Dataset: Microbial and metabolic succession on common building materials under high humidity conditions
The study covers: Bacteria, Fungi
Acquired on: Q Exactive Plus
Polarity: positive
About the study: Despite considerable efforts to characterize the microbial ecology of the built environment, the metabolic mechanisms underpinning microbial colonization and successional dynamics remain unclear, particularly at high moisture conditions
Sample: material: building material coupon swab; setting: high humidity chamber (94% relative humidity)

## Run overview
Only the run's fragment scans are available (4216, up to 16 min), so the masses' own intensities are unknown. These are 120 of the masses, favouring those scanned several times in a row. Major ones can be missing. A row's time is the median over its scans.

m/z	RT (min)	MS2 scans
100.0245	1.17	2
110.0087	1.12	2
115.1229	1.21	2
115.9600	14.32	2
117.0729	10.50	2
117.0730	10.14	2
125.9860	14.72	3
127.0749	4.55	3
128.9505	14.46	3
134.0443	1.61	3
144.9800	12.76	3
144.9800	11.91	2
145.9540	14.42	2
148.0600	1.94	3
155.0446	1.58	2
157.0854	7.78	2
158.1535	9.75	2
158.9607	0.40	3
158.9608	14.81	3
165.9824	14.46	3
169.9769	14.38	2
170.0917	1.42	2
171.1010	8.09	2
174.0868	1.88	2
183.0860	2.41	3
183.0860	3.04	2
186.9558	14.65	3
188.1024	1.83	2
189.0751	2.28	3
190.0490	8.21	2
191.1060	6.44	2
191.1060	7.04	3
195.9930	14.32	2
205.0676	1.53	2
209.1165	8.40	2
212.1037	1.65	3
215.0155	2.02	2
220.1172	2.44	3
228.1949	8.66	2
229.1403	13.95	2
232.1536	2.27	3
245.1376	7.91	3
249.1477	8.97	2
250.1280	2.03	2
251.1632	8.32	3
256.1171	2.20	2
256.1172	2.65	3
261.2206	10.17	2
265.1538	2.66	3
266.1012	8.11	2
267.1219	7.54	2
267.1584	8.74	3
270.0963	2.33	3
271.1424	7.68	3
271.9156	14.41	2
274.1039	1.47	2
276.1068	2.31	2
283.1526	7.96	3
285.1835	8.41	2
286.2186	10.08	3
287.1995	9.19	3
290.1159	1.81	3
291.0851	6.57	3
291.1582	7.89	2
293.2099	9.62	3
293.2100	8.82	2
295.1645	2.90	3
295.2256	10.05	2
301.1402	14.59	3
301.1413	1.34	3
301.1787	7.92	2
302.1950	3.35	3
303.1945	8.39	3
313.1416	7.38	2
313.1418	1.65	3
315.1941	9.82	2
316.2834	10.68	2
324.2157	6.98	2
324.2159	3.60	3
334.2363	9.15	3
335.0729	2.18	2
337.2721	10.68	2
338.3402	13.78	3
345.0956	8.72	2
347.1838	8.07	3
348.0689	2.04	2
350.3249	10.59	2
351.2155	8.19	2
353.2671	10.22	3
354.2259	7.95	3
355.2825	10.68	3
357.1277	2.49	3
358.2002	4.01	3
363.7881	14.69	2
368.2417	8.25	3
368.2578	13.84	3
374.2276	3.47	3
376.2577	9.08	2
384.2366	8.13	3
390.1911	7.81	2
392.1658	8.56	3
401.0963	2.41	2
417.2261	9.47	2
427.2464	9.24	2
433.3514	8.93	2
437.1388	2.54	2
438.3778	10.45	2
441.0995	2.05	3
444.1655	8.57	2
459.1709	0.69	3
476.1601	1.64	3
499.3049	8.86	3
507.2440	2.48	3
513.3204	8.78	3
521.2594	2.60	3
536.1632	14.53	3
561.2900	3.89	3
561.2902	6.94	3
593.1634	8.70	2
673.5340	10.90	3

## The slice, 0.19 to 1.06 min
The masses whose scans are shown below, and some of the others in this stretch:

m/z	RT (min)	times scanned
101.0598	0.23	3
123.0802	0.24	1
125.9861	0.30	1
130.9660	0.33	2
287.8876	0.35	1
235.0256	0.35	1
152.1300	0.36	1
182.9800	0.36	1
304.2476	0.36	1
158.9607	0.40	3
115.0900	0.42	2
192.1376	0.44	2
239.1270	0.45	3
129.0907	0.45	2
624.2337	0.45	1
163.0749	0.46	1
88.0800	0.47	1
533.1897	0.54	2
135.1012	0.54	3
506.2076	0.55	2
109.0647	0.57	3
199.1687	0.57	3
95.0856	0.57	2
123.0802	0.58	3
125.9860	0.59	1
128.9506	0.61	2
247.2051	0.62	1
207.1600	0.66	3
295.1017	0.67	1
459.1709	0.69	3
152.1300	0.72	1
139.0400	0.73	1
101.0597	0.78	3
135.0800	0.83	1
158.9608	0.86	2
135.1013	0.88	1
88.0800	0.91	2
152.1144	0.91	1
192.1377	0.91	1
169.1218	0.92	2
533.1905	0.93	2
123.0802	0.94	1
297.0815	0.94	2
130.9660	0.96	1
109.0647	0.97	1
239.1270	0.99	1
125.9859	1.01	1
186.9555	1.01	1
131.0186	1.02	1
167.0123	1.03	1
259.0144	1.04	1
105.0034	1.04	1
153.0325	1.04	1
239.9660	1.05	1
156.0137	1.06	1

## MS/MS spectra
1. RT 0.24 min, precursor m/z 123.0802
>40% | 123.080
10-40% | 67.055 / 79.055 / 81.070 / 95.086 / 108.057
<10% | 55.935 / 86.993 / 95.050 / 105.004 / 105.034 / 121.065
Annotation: The ion is C8H11O+. Estimated probability 1.00. Likely class: Phenols.
Assigned peaks:
67.055 C5H7+ (loss of C3H4O)
79.055 C6H7+ (loss of C2H4O)
81.070 C6H9+ (loss of C2H2O)
95.050 C6H7O+ (loss of C2H4)
95.086 C7H11+ (loss of CO)
108.057 C7H8O+•
123.080 C8H11O+ precursor

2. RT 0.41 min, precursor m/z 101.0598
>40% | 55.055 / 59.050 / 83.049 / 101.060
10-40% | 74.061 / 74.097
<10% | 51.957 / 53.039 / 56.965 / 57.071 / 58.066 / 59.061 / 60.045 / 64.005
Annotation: The ion is C5H9O2+. May be an in-source fragment. Estimated probability 1.00.
Assigned peaks:
53.039 C4H5+ (loss of CH4O2)
55.055 C4H7+ (loss of CH2O2)
57.071 C4H9+ (loss of CO2)
59.050 C3H7O+ (loss of C2H2O)
83.049 C5H7O+ (loss of H2O)
101.060 C5H9O2+ precursor

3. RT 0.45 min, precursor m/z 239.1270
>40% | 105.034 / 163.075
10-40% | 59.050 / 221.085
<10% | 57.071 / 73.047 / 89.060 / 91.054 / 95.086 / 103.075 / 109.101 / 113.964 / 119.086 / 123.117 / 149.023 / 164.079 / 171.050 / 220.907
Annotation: Ion C13H19O4+, likely [M+H]+ of C13H18O4; structure open. Estimated probability 0.98.
Ranked candidates for C13H18O4 [M+H]+:
2-[2-(2-methoxyethoxy)ethoxy]-1-phenylethanone, COCCOCCOCC(=O)c1ccccc1: 14%
1-(2-hydroxypropoxy)propan-2-yl benzoate, CC(O)COCC(C)OC(=O)c1ccccc1: 9%
something else: 77%
Assigned peaks:
59.050 C3H7O+
103.075 C5H11O2+
105.034 C7H5O+
163.075 C10H11O2+ (loss of C3H8O2)

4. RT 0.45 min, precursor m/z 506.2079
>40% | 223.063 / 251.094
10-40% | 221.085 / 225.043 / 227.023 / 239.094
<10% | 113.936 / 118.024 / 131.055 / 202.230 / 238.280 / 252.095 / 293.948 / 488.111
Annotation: Reads as siloxane background ion. Estimated probability 0.95.

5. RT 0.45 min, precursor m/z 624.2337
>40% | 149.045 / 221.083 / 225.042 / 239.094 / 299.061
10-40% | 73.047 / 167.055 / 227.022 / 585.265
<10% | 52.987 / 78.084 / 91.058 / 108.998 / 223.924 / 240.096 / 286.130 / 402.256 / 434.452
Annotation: Reads as siloxane background ion. Estimated probability 0.95.

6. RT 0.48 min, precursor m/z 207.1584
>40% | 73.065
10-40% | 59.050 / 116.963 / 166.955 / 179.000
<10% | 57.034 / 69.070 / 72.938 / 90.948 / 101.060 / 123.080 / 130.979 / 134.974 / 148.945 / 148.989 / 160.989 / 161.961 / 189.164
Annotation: Ion C10H23O4+, likely [M+H]+ of C10H22O4; structure open. Estimated probability 0.93.
Ranked candidates for C10H22O4 [M+H]+:
COCC(C)OCC(C)OCC(C)O: 42%
2-[2-(2-methoxypropoxy)propoxy]propan-1-ol, COC(C)COC(C)COC(C)CO: 8%
1-[2-(2-methoxypropoxy)propoxy]propan-2-ol, COC(C)COC(C)COCC(C)O: 4%
1-[2-(1-methoxypropan-2-yloxy)propoxy]propan-2-ol, COCC(C)OC(C)COCC(C)O: 3%
1-[1-(2-methoxypropoxy)propan-2-yloxy]propan-2-ol, COC(C)COCC(C)OCC(C)O: 3%
something else: 40%
Assigned peaks:
59.050 C3H7O+
73.065 C4H9O+

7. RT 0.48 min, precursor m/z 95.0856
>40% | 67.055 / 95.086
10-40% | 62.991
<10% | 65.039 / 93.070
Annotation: The ion is C7H11+. Estimated probability 0.90.
Assigned peaks:
65.039 C5H5+ (loss of C2H6)
67.055 C5H7+ (loss of C2H4)
95.086 C7H11+ precursor

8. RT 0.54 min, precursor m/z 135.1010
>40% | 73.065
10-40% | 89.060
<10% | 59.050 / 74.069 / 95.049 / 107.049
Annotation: The ion is C6H15O3+. Estimated probability 1.00.
Assigned peaks:
59.050 C3H7O+ (loss of C3H8O2)
73.065 C4H9O+ (loss of C2H6O2)
89.060 C4H9O2+ (loss of C2H6O)

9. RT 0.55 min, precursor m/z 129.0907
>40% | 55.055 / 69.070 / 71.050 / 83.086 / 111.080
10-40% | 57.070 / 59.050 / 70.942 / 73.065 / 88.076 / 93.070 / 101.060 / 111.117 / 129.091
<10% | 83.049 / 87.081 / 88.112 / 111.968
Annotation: Ion C7H13O2+, likely [M+H]+ of C7H12O2; structure open. Estimated probability 0.92.
Assigned peaks:
55.055 C4H7+ (loss of C3H6O2)
57.070 C4H9+ (loss of C3H4O2)
59.050 C3H7O+ (loss of C4H6O)
69.070 C5H9+ (loss of C2H4O2)
71.050 C4H7O+ (loss of C3H6O)
73.065 C4H9O+ (loss of C3H4O)
83.049 C5H7O+ (loss of C2H6O)
83.086 C6H11+ (loss of CH2O2)
87.081 C5H11O+ (loss of C2H2O)
93.070 C7H9+ (loss of 2 H2O)
101.060 C5H9O2+ (loss of C2H4)
111.080 C7H11O+ (loss of H2O)
129.091 C7H13O2+ precursor

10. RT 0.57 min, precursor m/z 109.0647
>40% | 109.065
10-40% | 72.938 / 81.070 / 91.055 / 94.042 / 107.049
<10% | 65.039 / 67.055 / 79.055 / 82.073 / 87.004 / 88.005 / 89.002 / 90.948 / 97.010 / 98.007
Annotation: Ion C7H9O+, likely [M+H]+ of C7H8O; structure open. Estimated probability 0.99.
Assigned peaks:
65.039 C5H5+ (loss of C2H4O)
67.055 C5H7+ (loss of C2H2O)
79.055 C6H7+ (loss of CH2O)
81.070 C6H9+ (loss of CO)
91.055 C7H7+ (loss of H2O)
94.042 C6H6O+•
109.065 C7H9O+ precursor

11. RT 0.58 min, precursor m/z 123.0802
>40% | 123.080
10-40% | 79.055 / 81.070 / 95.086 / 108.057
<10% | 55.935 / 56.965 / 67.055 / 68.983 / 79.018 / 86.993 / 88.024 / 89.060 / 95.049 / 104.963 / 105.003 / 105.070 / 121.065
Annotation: The ion is C8H11O+. Estimated probability 1.00. Likely class: Phenols.
Assigned peaks:
67.055 C5H7+ (loss of C3H4O)
79.018 C5H3O+ (loss of C3H8)
79.055 C6H7+ (loss of C2H4O)
81.070 C6H9+ (loss of C2H2O)
95.049 C6H7O+ (loss of C2H4)
95.086 C7H11+ (loss of CO)
105.070 C8H9+ (loss of H2O)
108.057 C7H8O+•
123.080 C8H11O+ precursor

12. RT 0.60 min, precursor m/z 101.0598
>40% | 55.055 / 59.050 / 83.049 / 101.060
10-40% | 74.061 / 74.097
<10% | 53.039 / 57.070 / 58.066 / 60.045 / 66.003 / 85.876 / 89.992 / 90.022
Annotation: The ion is C5H9O2+. May be an in-source fragment. Estimated probability 1.00.
Assigned peaks:
53.039 C4H5+ (loss of CH4O2)
55.055 C4H7+ (loss of CH2O2)
57.070 C4H9+ (loss of CO2)
59.050 C3H7O+ (loss of C2H2O)
83.049 C5H7O+ (loss of H2O)
101.060 C5H9O2+ precursor

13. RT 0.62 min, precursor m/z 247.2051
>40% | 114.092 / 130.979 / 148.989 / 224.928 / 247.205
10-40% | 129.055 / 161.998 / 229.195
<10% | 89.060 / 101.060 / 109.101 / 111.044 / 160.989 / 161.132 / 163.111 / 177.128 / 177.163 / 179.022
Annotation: Tentative composition C17H27O+. Some main peaks are unassigned, so the spectrum may be mixed.

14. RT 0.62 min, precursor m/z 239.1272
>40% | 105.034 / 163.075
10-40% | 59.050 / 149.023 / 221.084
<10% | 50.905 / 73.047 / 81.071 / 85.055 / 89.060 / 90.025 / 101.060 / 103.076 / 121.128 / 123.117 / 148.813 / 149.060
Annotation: Ion C13H19O4+, likely [M+H]+ of C13H18O4; structure open. Estimated probability 0.97.
Ranked candidates for C13H18O4 [M+H]+:
2-[2-(2-methoxyethoxy)ethoxy]-1-phenylethanone, COCCOCCOCC(=O)c1ccccc1: 14%
1-(2-hydroxypropoxy)propan-2-yl benzoate, CC(O)COCC(C)OC(=O)c1ccccc1: 9%
something else: 77%
Assigned peaks:
59.050 C3H7O+
105.034 C7H5O+
163.075 C10H11O2+ (loss of C3H8O2)

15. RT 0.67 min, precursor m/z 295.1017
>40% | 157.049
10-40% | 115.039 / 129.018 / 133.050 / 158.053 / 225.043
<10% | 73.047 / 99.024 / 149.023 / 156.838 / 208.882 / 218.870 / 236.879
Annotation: Tentative composition C11H19O9+. Estimated probability 0.57.
Assigned peaks:
115.039 C5H7O3+
129.018 C5H5O4+
133.050 C5H9O4+
149.023 C8H5O3+
157.049 C7H9O4+

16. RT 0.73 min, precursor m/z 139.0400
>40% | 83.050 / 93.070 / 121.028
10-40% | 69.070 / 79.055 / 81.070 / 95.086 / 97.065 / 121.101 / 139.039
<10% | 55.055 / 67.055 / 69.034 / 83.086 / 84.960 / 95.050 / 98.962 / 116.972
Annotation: Ion C7H7O3+, likely [M+H]+ of C7H6O3; structure open. Estimated probability 0.74.
Assigned peaks:
55.055 C4H7+ (loss of C3O3)
67.055 C5H7+ (loss of C2O3)
69.034 C4H5O+ (loss of C3H2O2)
83.050 C5H7O+ (loss of C2O2)
121.028 C7H5O2+ (loss of H2O)
139.039 C7H7O3+ precursor

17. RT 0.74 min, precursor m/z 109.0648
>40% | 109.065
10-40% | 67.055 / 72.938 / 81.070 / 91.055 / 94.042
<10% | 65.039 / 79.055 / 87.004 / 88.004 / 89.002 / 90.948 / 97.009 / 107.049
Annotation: Ion C7H9O+, likely [M+H]+ of C7H8O; structure open. Estimated probability 0.99.
Assigned peaks:
65.039 C5H5+ (loss of C2H4O)
67.055 C5H7+ (loss of C2H2O)
79.055 C6H7+ (loss of CH2O)
81.070 C6H9+ (loss of CO)
91.055 C7H7+ (loss of H2O)
94.042 C6H6O+•
109.065 C7H9O+ precursor

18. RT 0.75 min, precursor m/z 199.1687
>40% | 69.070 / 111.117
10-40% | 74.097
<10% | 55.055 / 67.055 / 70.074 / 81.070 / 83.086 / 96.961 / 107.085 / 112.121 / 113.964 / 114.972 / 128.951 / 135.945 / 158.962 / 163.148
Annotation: Ion C12H23O2+, likely [M+H]+ of C12H22O2; structure open. Estimated probability 0.90.
Assigned peaks:
55.055 C4H7+
69.070 C5H9+
83.086 C6H11+
111.117 C8H15+ (loss of C4H8O2)

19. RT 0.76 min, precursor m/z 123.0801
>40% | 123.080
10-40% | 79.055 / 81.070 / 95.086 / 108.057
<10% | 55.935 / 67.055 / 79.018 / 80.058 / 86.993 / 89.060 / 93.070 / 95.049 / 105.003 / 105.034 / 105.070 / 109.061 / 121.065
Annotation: The ion is C8H11O+. Estimated probability 1.00.
Assigned peaks:
67.055 C5H7+ (loss of C3H4O)
79.018 C5H3O+ (loss of C3H8)
79.055 C6H7+ (loss of C2H4O)
81.070 C6H9+ (loss of C2H2O)
93.070 C7H9+ (loss of CH2O)
95.049 C6H7O+ (loss of C2H4)
95.086 C7H11+ (loss of CO)
105.070 C8H9+ (loss of H2O)
108.057 C7H8O+•
123.080 C8H11O+ precursor

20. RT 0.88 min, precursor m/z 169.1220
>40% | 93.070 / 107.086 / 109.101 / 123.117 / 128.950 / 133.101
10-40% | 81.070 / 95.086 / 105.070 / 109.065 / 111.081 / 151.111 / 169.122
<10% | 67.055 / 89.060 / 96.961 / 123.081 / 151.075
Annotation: Ion C10H17O2+, likely [M+H]+ of C10H16O2; structure open. Estimated probability 0.95.
Assigned peaks:
67.055 C5H7+
81.070 C6H9+ (loss of C4H8O2)
93.070 C7H9+ (loss of C3H8O2)
95.086 C7H11+ (loss of C3H6O2)
105.070 C8H9+
107.086 C8H11+ (loss of C2H6O2)
109.065 C7H9O+ (loss of C3H8O)
109.101 C8H13+ (loss of C2H4O2)
111.081 C7H11O+ (loss of C3H6O)
123.081 C8H11O+ (loss of C2H6O)
123.117 C9H15+ (loss of CH2O2)
133.101 C10H13+ (loss of 2 H2O)
151.111 C10H15O+ (loss of H2O)
169.122 C10H17O2+ precursor

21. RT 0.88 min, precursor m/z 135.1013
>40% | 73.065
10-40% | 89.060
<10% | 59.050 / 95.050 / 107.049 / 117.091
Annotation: The ion is C6H15O3+. Estimated probability 1.00.
Assigned peaks:
59.050 C3H7O+ (loss of C3H8O2)
73.065 C4H9O+ (loss of C2H6O2)
89.060 C4H9O2+ (loss of C2H6O)

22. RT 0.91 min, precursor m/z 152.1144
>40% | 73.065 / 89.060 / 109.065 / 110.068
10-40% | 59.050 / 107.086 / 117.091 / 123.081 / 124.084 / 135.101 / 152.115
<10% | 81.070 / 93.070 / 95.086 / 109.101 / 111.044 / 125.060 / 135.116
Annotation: Tentative composition C10H15O+. The selected precursor is its M+1 isotope peak.

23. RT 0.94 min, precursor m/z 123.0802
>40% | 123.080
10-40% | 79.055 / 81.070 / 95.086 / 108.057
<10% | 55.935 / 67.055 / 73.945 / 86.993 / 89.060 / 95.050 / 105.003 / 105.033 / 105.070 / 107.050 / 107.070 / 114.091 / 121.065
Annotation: The ion is C8H11O+. Estimated probability 1.00.
Assigned peaks:
67.055 C5H7+ (loss of C3H4O)
79.055 C6H7+ (loss of C2H4O)
81.070 C6H9+ (loss of C2H2O)
95.050 C6H7O+ (loss of C2H4)
95.086 C7H11+ (loss of CO)
105.070 C8H9+ (loss of H2O)
107.050 C7H7O+ (loss of CH4)
108.057 C7H8O+•
123.080 C8H11O+ precursor

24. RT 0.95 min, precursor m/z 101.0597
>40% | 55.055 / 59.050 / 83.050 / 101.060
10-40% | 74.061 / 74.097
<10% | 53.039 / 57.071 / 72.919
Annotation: Ion C5H9O2+, likely [M+H]+ of C5H8O2; structure open. Estimated probability 0.98.
Ranked candidates for C5H8O2 [M+H]+:
Acetylacetone, CC(=O)CC(C)=O: 35%
4-Oxopentanal, CC(=O)CCC=O: 10%
Glutaraldehyde, O=CCCCC=O: 9%
something else: 46%
Assigned peaks:
53.039 C4H5+ (loss of CH4O2)
55.055 C4H7+ (loss of CH2O2)
57.071 C4H9+ (loss of CO2)
59.050 C3H7O+ (loss of C2H2O)
83.050 C5H7O+ (loss of H2O)
101.060 C5H9O2+ precursor

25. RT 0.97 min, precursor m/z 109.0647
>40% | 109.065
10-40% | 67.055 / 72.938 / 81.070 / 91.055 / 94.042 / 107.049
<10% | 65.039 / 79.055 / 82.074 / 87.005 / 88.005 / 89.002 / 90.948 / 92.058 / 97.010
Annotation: Ion C7H9O+, likely [M+H]+ of C7H8O; structure open. Estimated probability 0.99.
Assigned peaks:
65.039 C5H5+ (loss of C2H4O)
67.055 C5H7+ (loss of C2H2O)
79.055 C6H7+ (loss of CH2O)
81.070 C6H9+ (loss of CO)
91.055 C7H7+ (loss of H2O)
94.042 C6H6O+•
109.065 C7H9O+ precursor

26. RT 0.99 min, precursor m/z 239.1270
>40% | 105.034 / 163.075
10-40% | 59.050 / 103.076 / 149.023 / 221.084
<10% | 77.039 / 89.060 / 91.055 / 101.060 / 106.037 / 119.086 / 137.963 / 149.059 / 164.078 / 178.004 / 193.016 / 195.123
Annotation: Ion C13H19O4+, likely [M+H]+ of C13H18O4; structure open. Estimated probability 0.98.
Ranked candidates for C13H18O4 [M+H]+:
2-[2-(2-methoxyethoxy)ethoxy]-1-phenylethanone, COCCOCCOCC(=O)c1ccccc1: 14%
1-(2-hydroxypropoxy)propan-2-yl benzoate, CC(O)COCC(C)OC(=O)c1ccccc1: 9%
something else: 77%
Assigned peaks:
59.050 C3H7O+
89.060 C4H9O2+
103.076 C5H11O2+
105.034 C7H5O+
119.086 C9H11+
149.059 C9H9O2+ (loss of C4H10O2)
163.075 C10H11O2+ (loss of C3H8O2)

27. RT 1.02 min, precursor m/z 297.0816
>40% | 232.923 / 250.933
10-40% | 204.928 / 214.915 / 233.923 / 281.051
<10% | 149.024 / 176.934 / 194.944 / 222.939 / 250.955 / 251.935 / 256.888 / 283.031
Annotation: Reads as iron adduct ion (FeC10H25O4S+). Estimated probability 0.56.

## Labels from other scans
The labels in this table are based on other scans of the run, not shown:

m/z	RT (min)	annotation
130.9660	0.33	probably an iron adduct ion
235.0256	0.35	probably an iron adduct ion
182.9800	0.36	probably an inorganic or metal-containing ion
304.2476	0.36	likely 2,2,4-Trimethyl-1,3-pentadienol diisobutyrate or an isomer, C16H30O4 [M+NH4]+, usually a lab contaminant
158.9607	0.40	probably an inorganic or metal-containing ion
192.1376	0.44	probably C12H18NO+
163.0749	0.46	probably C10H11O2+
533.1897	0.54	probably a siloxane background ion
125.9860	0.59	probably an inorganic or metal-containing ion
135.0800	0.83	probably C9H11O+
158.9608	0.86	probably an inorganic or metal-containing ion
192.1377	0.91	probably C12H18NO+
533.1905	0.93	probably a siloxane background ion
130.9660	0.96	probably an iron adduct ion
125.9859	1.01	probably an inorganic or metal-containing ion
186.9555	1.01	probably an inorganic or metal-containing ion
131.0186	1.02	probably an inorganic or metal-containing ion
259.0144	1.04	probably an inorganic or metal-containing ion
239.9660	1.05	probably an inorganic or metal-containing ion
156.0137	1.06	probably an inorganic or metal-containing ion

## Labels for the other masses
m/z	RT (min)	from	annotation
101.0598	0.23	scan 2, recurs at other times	C5H9O2+ (perhaps background, or a peak's tail)
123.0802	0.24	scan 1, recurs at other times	C8H11O+ (perhaps background, or a peak's tail)
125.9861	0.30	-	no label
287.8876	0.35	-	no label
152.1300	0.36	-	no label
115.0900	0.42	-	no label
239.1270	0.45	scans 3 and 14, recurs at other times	probably C13H18O4 [M+H]+ (perhaps background, or a peak's tail)
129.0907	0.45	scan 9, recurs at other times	probably C7H12O2 [M+H]+ (perhaps background, or a peak's tail)
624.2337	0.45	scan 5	probably a siloxane background ion
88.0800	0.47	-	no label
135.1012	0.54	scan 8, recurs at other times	C6H15O3+ (perhaps background, or a peak's tail)
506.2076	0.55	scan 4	probably a siloxane background ion
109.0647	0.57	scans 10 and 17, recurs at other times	probably C7H8O [M+H]+ (perhaps background, or a peak's tail)
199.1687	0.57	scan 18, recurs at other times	probably C12H22O2 [M+H]+ (perhaps background, or a peak's tail)
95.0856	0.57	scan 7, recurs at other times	C7H11+ (perhaps background, or a peak's tail)
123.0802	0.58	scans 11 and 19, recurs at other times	C8H11O+ (perhaps background, or a peak's tail)
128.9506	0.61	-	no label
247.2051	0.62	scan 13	tentatively C17H27O+ (the spectrum may be mixed)
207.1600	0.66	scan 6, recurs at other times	probably C10H22O4 [M+H]+ (perhaps background, or a peak's tail)
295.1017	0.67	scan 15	tentatively C11H19O9+
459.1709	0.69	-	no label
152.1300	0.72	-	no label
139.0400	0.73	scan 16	probably C7H6O3 [M+H]+
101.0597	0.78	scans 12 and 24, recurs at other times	probably C5H8O2 [M+H]+ (perhaps background, or a peak's tail)
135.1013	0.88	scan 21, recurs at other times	C6H15O3+ (perhaps background, or a peak's tail)
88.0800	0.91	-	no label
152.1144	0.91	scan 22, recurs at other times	perhaps an isotope peak of C10H15O+ (perhaps background, or a peak's tail)
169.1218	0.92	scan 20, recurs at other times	probably C10H16O2 [M+H]+ (perhaps background, or a peak's tail)
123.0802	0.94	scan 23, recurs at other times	C8H11O+ (perhaps background, or a peak's tail)
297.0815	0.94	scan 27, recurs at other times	probably an iron adduct ion (perhaps background, or a peak's tail)
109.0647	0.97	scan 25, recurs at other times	probably C7H8O [M+H]+ (perhaps background, or a peak's tail)
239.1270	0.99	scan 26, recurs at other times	probably C13H18O4 [M+H]+ (perhaps background, or a peak's tail)
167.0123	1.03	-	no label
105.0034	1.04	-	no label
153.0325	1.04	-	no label